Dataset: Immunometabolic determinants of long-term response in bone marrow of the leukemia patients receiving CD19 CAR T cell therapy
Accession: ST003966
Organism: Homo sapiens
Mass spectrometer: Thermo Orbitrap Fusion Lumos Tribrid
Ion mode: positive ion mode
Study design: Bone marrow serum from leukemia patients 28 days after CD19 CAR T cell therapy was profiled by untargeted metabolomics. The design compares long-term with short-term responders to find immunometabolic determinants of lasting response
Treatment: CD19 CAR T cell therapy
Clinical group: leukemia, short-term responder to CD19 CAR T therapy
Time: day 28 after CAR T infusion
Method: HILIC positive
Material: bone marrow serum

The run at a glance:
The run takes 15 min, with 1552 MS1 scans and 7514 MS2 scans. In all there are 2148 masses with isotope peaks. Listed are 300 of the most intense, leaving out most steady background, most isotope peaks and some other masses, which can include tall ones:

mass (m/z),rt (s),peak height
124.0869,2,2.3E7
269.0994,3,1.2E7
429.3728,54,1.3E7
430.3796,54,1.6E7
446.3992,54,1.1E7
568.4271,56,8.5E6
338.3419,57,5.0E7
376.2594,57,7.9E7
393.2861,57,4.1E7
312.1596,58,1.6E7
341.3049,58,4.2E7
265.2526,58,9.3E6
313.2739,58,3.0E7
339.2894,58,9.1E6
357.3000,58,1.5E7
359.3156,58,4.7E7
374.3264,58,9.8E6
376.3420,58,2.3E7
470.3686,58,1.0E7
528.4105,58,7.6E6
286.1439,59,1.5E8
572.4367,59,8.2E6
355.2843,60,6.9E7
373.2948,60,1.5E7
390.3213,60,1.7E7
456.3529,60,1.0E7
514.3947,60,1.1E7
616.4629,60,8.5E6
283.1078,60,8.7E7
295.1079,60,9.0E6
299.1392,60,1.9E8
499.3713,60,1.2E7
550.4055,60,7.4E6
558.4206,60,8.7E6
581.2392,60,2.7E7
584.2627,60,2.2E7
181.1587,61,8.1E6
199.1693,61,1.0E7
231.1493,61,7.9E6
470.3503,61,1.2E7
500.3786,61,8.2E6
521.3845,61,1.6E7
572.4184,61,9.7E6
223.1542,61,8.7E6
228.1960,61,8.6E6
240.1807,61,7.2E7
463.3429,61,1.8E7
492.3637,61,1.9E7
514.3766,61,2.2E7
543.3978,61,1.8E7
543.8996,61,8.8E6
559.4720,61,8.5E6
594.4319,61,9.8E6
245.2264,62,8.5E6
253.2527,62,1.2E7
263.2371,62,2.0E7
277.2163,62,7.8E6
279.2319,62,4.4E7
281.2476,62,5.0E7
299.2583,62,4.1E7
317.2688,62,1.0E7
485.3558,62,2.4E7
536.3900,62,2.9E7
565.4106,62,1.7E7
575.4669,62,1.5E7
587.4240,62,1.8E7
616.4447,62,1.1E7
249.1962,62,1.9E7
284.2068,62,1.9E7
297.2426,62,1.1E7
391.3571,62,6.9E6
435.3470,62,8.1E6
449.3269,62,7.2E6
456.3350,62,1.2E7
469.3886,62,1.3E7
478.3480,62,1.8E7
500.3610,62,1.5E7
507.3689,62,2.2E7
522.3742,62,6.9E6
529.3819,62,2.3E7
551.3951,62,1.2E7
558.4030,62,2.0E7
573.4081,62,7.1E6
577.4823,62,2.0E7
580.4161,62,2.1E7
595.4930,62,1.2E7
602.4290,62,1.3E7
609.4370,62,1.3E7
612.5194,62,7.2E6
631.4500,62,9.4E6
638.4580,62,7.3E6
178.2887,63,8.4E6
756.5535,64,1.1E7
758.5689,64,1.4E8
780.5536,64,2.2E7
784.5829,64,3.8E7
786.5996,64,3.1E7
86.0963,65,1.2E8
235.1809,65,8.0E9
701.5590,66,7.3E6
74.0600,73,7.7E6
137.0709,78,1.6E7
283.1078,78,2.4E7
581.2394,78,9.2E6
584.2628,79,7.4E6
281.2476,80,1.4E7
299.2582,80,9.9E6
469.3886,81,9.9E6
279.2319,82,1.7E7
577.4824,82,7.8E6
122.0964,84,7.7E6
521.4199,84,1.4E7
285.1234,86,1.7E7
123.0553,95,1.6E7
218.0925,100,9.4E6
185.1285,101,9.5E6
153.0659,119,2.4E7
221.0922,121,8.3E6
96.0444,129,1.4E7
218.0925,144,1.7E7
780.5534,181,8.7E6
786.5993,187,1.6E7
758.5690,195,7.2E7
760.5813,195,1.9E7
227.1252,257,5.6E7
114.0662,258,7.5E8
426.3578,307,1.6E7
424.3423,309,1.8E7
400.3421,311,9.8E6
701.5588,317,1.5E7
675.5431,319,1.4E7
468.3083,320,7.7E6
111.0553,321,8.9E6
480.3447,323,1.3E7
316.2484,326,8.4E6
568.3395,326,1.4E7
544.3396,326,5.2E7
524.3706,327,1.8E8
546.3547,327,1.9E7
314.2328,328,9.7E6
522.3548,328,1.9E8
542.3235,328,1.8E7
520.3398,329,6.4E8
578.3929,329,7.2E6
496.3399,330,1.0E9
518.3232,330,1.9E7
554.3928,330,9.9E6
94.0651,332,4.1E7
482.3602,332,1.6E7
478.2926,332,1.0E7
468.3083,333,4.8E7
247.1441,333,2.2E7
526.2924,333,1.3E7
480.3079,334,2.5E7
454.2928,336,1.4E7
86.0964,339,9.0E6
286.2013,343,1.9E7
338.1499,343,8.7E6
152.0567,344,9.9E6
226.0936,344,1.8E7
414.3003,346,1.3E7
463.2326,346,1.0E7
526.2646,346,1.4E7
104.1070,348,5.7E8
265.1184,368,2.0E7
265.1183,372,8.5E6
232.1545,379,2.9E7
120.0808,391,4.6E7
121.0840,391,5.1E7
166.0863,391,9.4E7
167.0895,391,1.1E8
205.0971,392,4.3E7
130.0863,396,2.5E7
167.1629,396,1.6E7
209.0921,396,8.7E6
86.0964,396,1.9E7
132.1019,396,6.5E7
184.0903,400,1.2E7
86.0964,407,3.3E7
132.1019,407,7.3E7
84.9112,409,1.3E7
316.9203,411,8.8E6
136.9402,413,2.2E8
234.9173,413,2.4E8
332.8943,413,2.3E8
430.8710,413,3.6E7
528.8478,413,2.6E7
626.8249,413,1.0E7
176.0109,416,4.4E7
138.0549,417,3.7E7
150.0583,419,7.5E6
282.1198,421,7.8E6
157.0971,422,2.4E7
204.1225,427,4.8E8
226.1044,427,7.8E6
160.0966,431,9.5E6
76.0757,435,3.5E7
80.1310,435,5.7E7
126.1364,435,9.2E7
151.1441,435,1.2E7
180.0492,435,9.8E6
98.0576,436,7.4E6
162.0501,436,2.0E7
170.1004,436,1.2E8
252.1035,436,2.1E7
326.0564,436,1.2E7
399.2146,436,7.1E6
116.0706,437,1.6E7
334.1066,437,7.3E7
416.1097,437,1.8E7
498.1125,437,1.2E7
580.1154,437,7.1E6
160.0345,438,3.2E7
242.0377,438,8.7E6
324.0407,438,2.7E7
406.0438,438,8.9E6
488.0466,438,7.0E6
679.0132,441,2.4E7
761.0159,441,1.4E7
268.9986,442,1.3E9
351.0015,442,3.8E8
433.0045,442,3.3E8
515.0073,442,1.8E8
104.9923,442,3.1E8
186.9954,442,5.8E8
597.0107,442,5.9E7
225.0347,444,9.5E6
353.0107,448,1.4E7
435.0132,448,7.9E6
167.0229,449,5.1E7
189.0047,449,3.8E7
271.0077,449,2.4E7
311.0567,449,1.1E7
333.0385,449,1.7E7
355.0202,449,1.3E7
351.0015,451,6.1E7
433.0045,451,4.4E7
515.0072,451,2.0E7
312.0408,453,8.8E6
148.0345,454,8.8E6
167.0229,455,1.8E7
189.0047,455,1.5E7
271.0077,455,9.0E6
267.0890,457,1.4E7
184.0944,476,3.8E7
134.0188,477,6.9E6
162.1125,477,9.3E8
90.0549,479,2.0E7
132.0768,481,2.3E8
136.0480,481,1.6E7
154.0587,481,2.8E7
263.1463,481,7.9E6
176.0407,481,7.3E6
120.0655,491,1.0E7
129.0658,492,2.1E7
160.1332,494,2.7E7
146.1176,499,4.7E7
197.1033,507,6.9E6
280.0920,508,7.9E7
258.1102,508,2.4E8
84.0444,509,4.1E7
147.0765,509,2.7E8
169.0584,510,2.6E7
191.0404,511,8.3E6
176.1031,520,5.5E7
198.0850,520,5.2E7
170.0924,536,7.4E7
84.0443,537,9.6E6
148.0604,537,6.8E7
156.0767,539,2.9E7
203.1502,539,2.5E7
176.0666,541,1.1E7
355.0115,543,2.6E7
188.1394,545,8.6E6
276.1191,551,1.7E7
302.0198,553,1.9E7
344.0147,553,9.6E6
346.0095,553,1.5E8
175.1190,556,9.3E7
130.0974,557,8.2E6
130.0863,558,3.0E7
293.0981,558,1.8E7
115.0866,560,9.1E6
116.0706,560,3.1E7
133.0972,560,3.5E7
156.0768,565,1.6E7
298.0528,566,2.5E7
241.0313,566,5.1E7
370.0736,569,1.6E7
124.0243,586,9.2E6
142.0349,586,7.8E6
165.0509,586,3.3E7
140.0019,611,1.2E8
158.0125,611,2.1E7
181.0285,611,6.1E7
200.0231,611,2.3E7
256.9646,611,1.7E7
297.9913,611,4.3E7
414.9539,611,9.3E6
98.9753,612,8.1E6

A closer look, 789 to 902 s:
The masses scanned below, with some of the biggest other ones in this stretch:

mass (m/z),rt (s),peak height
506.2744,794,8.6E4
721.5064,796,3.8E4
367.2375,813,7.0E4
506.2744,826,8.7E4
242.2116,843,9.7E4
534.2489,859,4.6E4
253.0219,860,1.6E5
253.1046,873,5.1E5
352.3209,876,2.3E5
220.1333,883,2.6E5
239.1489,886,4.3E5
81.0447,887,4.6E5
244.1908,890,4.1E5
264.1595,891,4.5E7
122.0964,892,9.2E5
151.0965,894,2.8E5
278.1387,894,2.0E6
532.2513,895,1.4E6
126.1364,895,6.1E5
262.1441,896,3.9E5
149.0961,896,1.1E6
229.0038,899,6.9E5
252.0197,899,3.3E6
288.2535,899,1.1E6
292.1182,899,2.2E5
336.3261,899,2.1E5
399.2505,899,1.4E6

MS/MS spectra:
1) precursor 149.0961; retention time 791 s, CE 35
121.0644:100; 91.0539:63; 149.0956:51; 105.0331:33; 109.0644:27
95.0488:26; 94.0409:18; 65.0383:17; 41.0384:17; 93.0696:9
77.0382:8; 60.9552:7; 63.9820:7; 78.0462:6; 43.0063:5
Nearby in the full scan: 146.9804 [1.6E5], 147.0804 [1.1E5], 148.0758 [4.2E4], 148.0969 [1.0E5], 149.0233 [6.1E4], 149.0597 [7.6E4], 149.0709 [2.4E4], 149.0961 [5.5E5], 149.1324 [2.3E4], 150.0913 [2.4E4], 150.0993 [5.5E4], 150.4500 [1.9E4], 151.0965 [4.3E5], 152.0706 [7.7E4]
Composition C10H13O+; not identified further. Confidence 1.00.
Peaks: m/z 41.0384 C3H5+; m/z 65.0383 C5H5+; m/z 77.0382 C6H5+; m/z 91.0539 C7H7+; m/z 93.0696 C7H9+; m/z 94.0409 C6H6O+•; m/z 95.0488 C6H7O+; m/z 105.0331 C7H5O+; m/z 109.0644 C7H9O+; m/z 121.0644 C8H9O+; m/z 149.0956 precursor

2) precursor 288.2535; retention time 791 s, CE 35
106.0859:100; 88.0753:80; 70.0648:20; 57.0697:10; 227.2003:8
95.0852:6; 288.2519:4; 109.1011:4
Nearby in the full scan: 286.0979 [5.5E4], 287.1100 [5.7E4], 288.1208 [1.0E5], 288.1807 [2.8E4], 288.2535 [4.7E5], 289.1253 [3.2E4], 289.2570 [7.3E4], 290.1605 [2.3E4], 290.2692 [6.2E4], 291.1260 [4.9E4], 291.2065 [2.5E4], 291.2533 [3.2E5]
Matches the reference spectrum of Lauryl diethanolamide. Formula C16H33NO3, ion [M+H]+, structure C(CCCCCC)CCCCC(=O)N(CCO)CCO. The spectrum does not place double bonds or branches.
Peaks: m/z 57.0697 C4H9+; m/z 70.0648 C4H8N+; m/z 88.0753 C4H10NO+; m/z 95.0852 C7H11+; m/z 106.0859 C4H12NO2+; m/z 109.1011 C8H13+; m/z 227.2003 C14H27O2+; m/z 288.2519 precursor

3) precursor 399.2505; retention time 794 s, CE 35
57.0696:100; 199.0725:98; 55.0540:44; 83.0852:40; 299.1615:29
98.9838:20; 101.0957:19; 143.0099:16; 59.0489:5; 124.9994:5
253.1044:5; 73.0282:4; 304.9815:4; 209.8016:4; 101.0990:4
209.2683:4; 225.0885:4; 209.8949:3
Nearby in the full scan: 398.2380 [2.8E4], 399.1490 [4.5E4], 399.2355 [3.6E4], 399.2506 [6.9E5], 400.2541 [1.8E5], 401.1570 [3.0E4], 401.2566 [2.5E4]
[M+H]+ of C18H39O7P: Tri(butoxyethyl)phosphate, CCCCOCCOP(=O)(OCCOCCCC)OCCOCCCC, or an isomer much like it. Confidence 0.96.
Peaks: m/z 55.0540 C4H7+; m/z 57.0696 C4H9+; m/z 59.0489 C3H7O+; m/z 73.0282 C3H5O2+; m/z 83.0852 C6H11+; m/z 98.9838 H4O4P+; m/z 101.0957 C6H13O+; m/z 124.9994 C2H6O4P+; m/z 143.0099 C2H8O5P+; m/z 199.0725 C6H16O5P+; m/z 299.1615 C12H28O6P+
Candidates for C18H39O7P [M+H]+, with the chance of each: Tri(butoxyethyl)phosphate, CCCCOCCOP(=O)(OCCOCCCC)OCCOCCCC 0.48; something else 0.52

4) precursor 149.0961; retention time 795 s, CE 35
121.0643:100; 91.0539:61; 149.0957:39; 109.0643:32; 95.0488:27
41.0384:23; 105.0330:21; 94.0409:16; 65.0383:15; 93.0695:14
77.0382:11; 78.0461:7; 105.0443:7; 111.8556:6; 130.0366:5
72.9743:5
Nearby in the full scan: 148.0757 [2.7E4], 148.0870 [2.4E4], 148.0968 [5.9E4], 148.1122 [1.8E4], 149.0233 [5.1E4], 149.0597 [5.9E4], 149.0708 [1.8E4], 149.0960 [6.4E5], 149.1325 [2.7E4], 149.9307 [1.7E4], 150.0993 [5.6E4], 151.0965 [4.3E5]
Composition C10H13O+; not identified further. Confidence 1.00.
Peaks: m/z 41.0384 C3H5+; m/z 65.0383 C5H5+; m/z 77.0382 C6H5+; m/z 91.0539 C7H7+; m/z 93.0695 C7H9+; m/z 94.0409 C6H6O+•; m/z 95.0488 C6H7O+; m/z 105.0330 C7H5O+; m/z 109.0643 C7H9O+; m/z 121.0643 C8H9O+; m/z 149.0957 precursor

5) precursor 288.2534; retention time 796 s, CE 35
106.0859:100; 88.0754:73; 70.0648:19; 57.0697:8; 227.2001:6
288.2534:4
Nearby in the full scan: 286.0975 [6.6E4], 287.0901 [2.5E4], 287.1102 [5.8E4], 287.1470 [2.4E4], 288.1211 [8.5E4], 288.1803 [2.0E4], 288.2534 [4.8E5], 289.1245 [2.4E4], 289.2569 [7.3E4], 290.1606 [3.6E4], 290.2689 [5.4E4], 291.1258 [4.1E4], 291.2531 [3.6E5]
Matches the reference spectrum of Lauryl diethanolamide. Formula C16H33NO3, ion [M+H]+, structure CCCCCCCCCCCC(=O)N(CCO)CCO. The spectrum does not place double bonds or branches.
Peaks: m/z 57.0697 C4H9+; m/z 70.0648 C4H8N+; m/z 88.0754 C4H10NO+; m/z 106.0859 C4H12NO2+; m/z 227.2001 C14H27O2+; m/z 288.2534 precursor

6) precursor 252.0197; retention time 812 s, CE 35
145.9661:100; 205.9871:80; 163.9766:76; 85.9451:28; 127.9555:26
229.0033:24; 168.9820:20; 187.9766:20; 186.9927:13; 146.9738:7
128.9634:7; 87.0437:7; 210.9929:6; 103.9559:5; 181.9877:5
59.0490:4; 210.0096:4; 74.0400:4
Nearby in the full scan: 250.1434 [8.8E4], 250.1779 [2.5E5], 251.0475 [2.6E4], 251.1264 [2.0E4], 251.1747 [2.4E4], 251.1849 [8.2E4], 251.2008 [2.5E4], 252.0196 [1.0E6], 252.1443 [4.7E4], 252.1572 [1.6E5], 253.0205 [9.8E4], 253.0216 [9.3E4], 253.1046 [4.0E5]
Likely inorganic or metal-containing ion. Confidence 0.80.

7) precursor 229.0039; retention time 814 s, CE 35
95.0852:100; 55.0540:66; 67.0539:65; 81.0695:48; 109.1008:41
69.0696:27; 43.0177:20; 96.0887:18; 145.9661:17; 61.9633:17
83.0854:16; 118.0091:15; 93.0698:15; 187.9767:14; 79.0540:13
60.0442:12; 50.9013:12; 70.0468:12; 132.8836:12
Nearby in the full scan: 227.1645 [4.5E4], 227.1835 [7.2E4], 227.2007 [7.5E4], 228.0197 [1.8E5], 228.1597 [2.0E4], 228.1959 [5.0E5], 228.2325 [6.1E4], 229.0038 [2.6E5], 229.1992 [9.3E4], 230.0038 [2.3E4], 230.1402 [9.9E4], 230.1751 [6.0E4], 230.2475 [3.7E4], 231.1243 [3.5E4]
Unknown.

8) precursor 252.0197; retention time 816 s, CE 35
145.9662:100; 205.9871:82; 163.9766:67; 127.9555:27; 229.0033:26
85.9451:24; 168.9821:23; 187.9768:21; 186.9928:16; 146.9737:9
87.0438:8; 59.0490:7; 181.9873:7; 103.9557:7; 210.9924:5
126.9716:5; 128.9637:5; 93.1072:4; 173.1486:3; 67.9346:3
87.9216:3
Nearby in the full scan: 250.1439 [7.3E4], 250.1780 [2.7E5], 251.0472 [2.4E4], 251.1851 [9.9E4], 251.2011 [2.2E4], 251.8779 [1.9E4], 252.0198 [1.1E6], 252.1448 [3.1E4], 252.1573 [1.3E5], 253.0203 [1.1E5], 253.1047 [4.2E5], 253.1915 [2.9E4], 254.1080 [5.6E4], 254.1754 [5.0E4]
Likely inorganic or metal-containing ion. Confidence 0.80.

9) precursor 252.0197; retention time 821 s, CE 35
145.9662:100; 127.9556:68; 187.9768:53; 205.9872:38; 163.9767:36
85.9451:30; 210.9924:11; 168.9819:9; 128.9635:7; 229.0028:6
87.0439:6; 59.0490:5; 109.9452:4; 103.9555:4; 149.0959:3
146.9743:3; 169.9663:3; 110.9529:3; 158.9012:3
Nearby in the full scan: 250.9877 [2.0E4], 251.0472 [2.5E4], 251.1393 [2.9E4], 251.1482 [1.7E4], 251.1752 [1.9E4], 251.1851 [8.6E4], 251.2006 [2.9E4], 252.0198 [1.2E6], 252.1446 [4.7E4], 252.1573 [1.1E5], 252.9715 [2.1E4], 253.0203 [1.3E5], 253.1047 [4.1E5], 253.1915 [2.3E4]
Likely inorganic or metal-containing ion. Confidence 0.80.

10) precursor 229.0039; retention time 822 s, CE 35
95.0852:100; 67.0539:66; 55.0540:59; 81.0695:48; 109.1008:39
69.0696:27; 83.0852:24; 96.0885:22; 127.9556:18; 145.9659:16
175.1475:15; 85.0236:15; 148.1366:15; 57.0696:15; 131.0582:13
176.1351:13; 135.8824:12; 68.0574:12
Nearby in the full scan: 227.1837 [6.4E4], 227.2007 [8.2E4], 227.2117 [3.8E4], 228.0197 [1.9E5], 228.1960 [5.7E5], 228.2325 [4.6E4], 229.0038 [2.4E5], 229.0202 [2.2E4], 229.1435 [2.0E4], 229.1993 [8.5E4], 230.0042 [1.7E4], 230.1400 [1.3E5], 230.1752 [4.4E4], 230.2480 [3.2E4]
No annotation.

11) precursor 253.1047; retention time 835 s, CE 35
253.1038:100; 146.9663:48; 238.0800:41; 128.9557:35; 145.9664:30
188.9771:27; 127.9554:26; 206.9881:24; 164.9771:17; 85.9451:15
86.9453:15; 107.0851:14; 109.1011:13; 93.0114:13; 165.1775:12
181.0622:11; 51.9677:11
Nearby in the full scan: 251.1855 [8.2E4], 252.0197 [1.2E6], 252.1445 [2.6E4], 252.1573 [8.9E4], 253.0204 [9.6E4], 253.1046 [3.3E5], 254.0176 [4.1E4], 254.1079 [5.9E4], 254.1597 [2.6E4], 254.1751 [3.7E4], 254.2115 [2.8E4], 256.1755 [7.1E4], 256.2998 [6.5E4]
Fragments with one fitting formula: 109.1011 C8H13+, 107.0851 C8H11+.

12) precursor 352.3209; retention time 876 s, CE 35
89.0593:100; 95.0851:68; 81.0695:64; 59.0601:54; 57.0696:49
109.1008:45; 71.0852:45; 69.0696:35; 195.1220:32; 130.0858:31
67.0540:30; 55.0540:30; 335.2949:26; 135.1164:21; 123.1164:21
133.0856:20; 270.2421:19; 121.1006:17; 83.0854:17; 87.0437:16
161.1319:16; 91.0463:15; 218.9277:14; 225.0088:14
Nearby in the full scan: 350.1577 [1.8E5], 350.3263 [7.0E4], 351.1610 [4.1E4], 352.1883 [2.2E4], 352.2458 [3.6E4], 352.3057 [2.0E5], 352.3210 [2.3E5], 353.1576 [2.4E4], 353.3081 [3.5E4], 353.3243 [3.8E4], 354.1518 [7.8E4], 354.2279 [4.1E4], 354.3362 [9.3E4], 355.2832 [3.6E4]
Composition C22H42NO2+; not identified further. Confidence 1.00.
Peaks: m/z 55.0540 C4H7+; m/z 57.0696 C4H9+; m/z 67.0540 C5H7+; m/z 69.0696 C5H9+; m/z 71.0852 C5H11+; m/z 81.0695 C6H9+; m/z 83.0854 C6H11+; m/z 87.0437 C4H7O2+; m/z 95.0851 C7H11+; m/z 109.1008 C8H13+; m/z 121.1006 C9H13+; m/z 123.1164 C9H15+; m/z 135.1164 C10H15+; m/z 161.1319 C12H17+; m/z 270.2421 C16H32NO2+

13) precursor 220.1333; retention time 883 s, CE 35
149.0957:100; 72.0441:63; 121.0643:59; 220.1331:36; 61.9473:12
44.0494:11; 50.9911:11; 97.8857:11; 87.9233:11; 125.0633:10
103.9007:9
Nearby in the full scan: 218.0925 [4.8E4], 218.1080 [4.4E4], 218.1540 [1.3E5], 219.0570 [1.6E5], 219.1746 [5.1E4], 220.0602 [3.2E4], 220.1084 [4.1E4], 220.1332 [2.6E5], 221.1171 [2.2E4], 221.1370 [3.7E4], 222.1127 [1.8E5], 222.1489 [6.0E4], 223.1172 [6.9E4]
Ion formula probably C13H18NO2+. Confidence 0.70.
Peaks: m/z 44.0494 C2H6N+; m/z 72.0441 C3H6NO+; m/z 121.0643 C8H9O+; m/z 149.0957 C10H13O+; m/z 220.1331 precursor

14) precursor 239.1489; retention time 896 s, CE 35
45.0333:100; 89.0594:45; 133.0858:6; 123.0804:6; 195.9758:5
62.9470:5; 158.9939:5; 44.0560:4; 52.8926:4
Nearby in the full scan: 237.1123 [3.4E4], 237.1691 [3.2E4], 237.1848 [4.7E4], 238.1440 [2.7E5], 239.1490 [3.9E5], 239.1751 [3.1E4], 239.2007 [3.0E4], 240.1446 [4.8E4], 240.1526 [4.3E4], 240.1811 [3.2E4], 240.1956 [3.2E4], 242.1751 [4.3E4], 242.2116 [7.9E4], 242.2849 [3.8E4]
Likely pentaethylene glycol, OCCOCCOCCOCCOCCO or a close isomer (C10H22O6, [M+H]+). Confidence 0.79. Class: Organooxygen compounds.
Peaks: m/z 45.0333 C2H5O+; m/z 89.0594 C4H9O2+; m/z 123.0804 C8H11O+; m/z 133.0858 C6H13O3+
Candidates for C10H22O6 [M+H]+, with the chance of each: pentaethylene glycol, OCCOCCOCCOCCOCCO 0.48; something else 0.52

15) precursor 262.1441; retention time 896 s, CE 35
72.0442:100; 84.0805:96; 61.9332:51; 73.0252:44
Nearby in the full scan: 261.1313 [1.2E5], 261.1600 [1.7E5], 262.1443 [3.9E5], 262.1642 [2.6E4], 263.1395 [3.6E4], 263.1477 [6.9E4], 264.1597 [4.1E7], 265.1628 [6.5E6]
Ion formula probably C15H20NO3+. A better scan would help confirm this. Confidence 0.82.
Peaks: m/z 72.0442 C3H6NO+; m/z 84.0805 C5H10N+

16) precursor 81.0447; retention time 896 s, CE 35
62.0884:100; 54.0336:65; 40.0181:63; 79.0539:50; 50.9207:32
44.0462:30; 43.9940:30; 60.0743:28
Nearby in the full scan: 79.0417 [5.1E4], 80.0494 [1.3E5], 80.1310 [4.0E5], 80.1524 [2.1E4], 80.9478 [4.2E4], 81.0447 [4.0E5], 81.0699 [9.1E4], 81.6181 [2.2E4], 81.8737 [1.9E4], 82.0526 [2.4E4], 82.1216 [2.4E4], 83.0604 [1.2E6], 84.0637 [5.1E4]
Ion formula probably C4H5N2+. Some main peaks are unassigned, so the spectrum may be mixed.

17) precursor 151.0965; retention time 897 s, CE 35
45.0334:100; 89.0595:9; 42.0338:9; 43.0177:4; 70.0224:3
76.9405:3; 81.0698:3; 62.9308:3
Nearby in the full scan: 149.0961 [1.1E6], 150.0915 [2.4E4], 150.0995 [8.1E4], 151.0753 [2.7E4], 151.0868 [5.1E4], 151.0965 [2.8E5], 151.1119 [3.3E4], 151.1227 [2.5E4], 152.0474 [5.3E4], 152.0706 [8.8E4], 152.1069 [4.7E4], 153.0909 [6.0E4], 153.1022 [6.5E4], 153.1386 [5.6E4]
[M+H]+ of C6H14O4, probably Triethylene glycol, OCCOCCOCCO. Confidence 0.77. Class: Organooxygen compounds.
Peaks: m/z 45.0334 C2H5O+; m/z 89.0595 C4H9O2+ from *CCOCCO
Candidates for C6H14O4 [M+H]+, with the chance of each: Triethylene glycol, OCCOCCOCCO 0.77; something else 0.23

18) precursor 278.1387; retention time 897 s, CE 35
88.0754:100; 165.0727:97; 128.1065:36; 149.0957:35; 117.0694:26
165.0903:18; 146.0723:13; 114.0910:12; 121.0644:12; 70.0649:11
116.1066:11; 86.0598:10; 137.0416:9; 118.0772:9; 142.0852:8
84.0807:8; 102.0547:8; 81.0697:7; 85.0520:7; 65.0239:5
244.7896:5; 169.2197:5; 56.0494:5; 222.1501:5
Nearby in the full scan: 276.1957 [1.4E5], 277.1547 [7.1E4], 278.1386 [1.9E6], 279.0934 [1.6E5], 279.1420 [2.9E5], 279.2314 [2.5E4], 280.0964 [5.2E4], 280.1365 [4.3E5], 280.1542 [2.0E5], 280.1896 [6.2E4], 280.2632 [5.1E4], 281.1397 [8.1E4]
C15H20NO4+; most likely C15H19NO4 as [M+H]+. No structure assigned. A better scan would help confirm this. Confidence 0.91.
Peaks: m/z 56.0494 C3H6N+; m/z 65.0239 CH5O3+; m/z 70.0649 C4H8N+; m/z 81.0697 C6H9+; m/z 84.0807 C5H10N+; m/z 86.0598 C4H8NO+; m/z 88.0754 C4H10NO+; m/z 102.0547 C4H8NO2+; m/z 114.0910 C6H12NO+; m/z 116.1066 C6H14NO+; m/z 117.0694 C9H9+; m/z 121.0644 C8H9O+; m/z 128.1065 C7H14NO+; m/z 142.0852 C7H12NO2+; m/z 146.0723 C10H10O+•; m/z 149.0957 C10H13O+; m/z 165.0903 C10H13O2+

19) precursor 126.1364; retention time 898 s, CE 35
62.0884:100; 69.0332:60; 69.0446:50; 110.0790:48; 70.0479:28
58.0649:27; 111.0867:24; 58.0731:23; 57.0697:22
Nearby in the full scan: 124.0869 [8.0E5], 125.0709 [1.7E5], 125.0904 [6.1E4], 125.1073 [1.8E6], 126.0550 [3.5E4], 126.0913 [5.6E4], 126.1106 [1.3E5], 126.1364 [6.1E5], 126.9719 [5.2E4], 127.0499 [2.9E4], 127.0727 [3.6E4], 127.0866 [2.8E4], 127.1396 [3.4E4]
Precursor loses C5H8 to 58.0731.

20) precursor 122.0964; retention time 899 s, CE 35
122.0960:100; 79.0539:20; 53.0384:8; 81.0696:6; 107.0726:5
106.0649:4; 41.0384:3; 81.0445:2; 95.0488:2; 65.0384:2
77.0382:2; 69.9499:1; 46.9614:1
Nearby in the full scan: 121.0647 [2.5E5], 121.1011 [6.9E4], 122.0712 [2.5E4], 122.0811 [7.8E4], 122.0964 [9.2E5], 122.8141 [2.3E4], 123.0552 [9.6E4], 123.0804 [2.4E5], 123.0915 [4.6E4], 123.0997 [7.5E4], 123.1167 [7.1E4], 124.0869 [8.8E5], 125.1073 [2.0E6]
Tentatively 2,4,6-Trimethylpyridine, Cc1cc(C)nc(C)c1 (C8H11N, [M+H]+). Confidence 0.50. Class: Pyridines and derivatives.
Peaks: m/z 41.0384 C3H5+; m/z 53.0384 C4H5+; m/z 65.0384 C5H5+; m/z 77.0382 C6H5+; m/z 79.0539 C6H7+; m/z 81.0696 C6H9+; m/z 106.0649 C7H8N+; m/z 107.0726 C7H9N+•; m/z 122.0960 precursor
Candidates for C8H11N [M+H]+, with the chance of each: 2,4,6-Trimethylpyridine, Cc1cc(C)nc(C)c1 0.50; 2,3,6-trimethylpyridine, Cc1ccc(C)c(C)n1 0.06; something else 0.44

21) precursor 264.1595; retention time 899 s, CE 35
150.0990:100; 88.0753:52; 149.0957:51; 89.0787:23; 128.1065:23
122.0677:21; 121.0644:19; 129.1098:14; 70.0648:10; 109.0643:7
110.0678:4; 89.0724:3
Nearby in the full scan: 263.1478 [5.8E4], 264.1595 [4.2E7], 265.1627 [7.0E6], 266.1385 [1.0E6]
C15H22NO3+; most likely C15H21NO3 as [M+H]+. No structure assigned. Some main peaks are unassigned, so the spectrum may be mixed.

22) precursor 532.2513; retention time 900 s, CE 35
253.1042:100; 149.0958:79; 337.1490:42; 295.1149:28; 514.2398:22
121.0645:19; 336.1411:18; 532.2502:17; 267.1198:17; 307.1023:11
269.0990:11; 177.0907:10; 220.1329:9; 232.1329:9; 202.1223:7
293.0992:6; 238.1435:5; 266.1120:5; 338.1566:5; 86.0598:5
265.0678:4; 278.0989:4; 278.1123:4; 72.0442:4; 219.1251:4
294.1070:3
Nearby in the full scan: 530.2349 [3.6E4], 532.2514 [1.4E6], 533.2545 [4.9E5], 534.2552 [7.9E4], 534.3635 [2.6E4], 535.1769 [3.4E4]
Precursor loses H2O to 514.2398. Tentative formulas, best first: C26H39NNaO9+, score 0.82. If right, neutral C26H39NO9, [M+Na]+. If C26H39NNaO9+: assigned product ions: 514.2398 C26H37NNaO8+, 338.1566 C15H25NNaO6+, 337.1490 C14H25O9+, 336.1411 C15H23NNaO6+, 307.1023 C12H19O9+, 295.1149 C13H20NaO6+, 293.0992 C13H18NaO6+, 278.0989 C12H17NNaO5+, 269.0990 C11H18NaO6+, 267.1198 C12H20NaO5+, 265.0678 C11H14NaO6+, 253.1042 C11H18NaO5+, 238.1435 C13H20NO3+, 232.1329 C14H18NO2+, 220.1329 C13H18NO2+, 202.1223 C13H16NO+, 177.0907 C11H13O2+, 149.0958 C10H13O+, 121.0645 C8H9O+, 86.0598 C4H8NO+.

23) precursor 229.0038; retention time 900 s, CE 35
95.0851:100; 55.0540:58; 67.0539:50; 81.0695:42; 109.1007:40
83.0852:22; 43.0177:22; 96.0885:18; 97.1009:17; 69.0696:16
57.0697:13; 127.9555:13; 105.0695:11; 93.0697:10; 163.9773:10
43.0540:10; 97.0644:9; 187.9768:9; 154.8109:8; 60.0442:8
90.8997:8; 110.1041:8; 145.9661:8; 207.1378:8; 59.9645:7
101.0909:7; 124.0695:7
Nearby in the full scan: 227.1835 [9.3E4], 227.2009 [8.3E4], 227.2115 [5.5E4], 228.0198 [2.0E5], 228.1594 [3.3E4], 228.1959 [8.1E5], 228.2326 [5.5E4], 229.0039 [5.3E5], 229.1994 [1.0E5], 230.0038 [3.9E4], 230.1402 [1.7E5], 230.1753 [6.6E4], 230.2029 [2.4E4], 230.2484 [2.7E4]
Unassigned.

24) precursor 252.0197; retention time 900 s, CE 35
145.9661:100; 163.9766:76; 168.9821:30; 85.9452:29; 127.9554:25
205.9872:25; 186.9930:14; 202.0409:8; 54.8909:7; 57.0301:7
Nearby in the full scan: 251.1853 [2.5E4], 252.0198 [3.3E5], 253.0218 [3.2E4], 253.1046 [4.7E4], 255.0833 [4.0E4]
Likely inorganic or metal-containing ion. Confidence 0.80.

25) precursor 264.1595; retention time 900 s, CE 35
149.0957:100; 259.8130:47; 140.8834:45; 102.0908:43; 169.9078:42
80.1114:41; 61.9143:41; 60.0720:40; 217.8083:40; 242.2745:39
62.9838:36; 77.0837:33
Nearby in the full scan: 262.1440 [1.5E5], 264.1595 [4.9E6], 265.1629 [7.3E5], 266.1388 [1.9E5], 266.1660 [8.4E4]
Ion formula probably C15H22NO3+. Some main peaks are unassigned, so the spectrum may be mixed.

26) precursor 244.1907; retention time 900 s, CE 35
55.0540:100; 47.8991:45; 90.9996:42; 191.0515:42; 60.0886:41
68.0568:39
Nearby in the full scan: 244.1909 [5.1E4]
Ion formula probably C13H26NO3+. Some main peaks are unassigned, so the spectrum may be mixed.

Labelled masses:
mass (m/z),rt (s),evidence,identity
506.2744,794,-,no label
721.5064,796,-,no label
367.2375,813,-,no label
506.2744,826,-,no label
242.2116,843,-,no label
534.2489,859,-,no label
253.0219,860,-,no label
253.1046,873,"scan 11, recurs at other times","no label (perhaps background, or a peak's tail)"
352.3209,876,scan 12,C22H42NO2+
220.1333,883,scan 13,tentatively C13H18NO2+
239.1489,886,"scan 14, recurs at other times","likely pentaethylene glycol or an isomer, C10H22O6 [M+H]+, usually a lab contaminant (perhaps background, or a peak's tail)"
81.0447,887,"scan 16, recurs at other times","tentatively C4H5N2+ (the spectrum may be mixed) (perhaps background, or a peak's tail)"
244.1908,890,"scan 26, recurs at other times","tentatively C13H26NO3+ (the spectrum may be mixed) (perhaps background, or a peak's tail)"
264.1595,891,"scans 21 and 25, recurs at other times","probably C15H21NO3 [M+H]+ (the spectrum may be mixed) (perhaps background, or a peak's tail)"
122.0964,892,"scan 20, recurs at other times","tentatively 2,4,6-Trimethylpyridine, C8H11N [M+H]+, usually a lab contaminant (perhaps background, or a peak's tail)"
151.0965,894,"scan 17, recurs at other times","likely Triethylene glycol, C6H14O4 [M+H]+, usually a lab contaminant (perhaps background, or a peak's tail)"
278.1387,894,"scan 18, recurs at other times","probably C15H19NO4 [M+H]+ (perhaps background, or a peak's tail)"
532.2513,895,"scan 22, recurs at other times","no label (perhaps background, or a peak's tail)"
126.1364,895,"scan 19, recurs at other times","no label (perhaps background, or a peak's tail)"
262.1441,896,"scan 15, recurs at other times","tentatively C15H20NO3+ (perhaps background, or a peak's tail)"
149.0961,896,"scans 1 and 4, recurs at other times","C10H13O+ (perhaps background, or a peak's tail)"
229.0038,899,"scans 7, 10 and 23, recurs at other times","no label (perhaps background, or a peak's tail)"
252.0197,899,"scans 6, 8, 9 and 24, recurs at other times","probably an inorganic or metal-containing ion (perhaps background, or a peak's tail)"
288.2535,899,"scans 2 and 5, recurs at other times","putatively Lauryl diethanolamide or an isomer, C16H33NO3 [M+H]+, usually a lab contaminant (perhaps background, or a peak's tail)"
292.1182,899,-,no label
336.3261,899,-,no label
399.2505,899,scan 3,"Tri(butoxyethyl)phosphate or an isomer, C18H39O7P [M+H]+, usually a lab contaminant"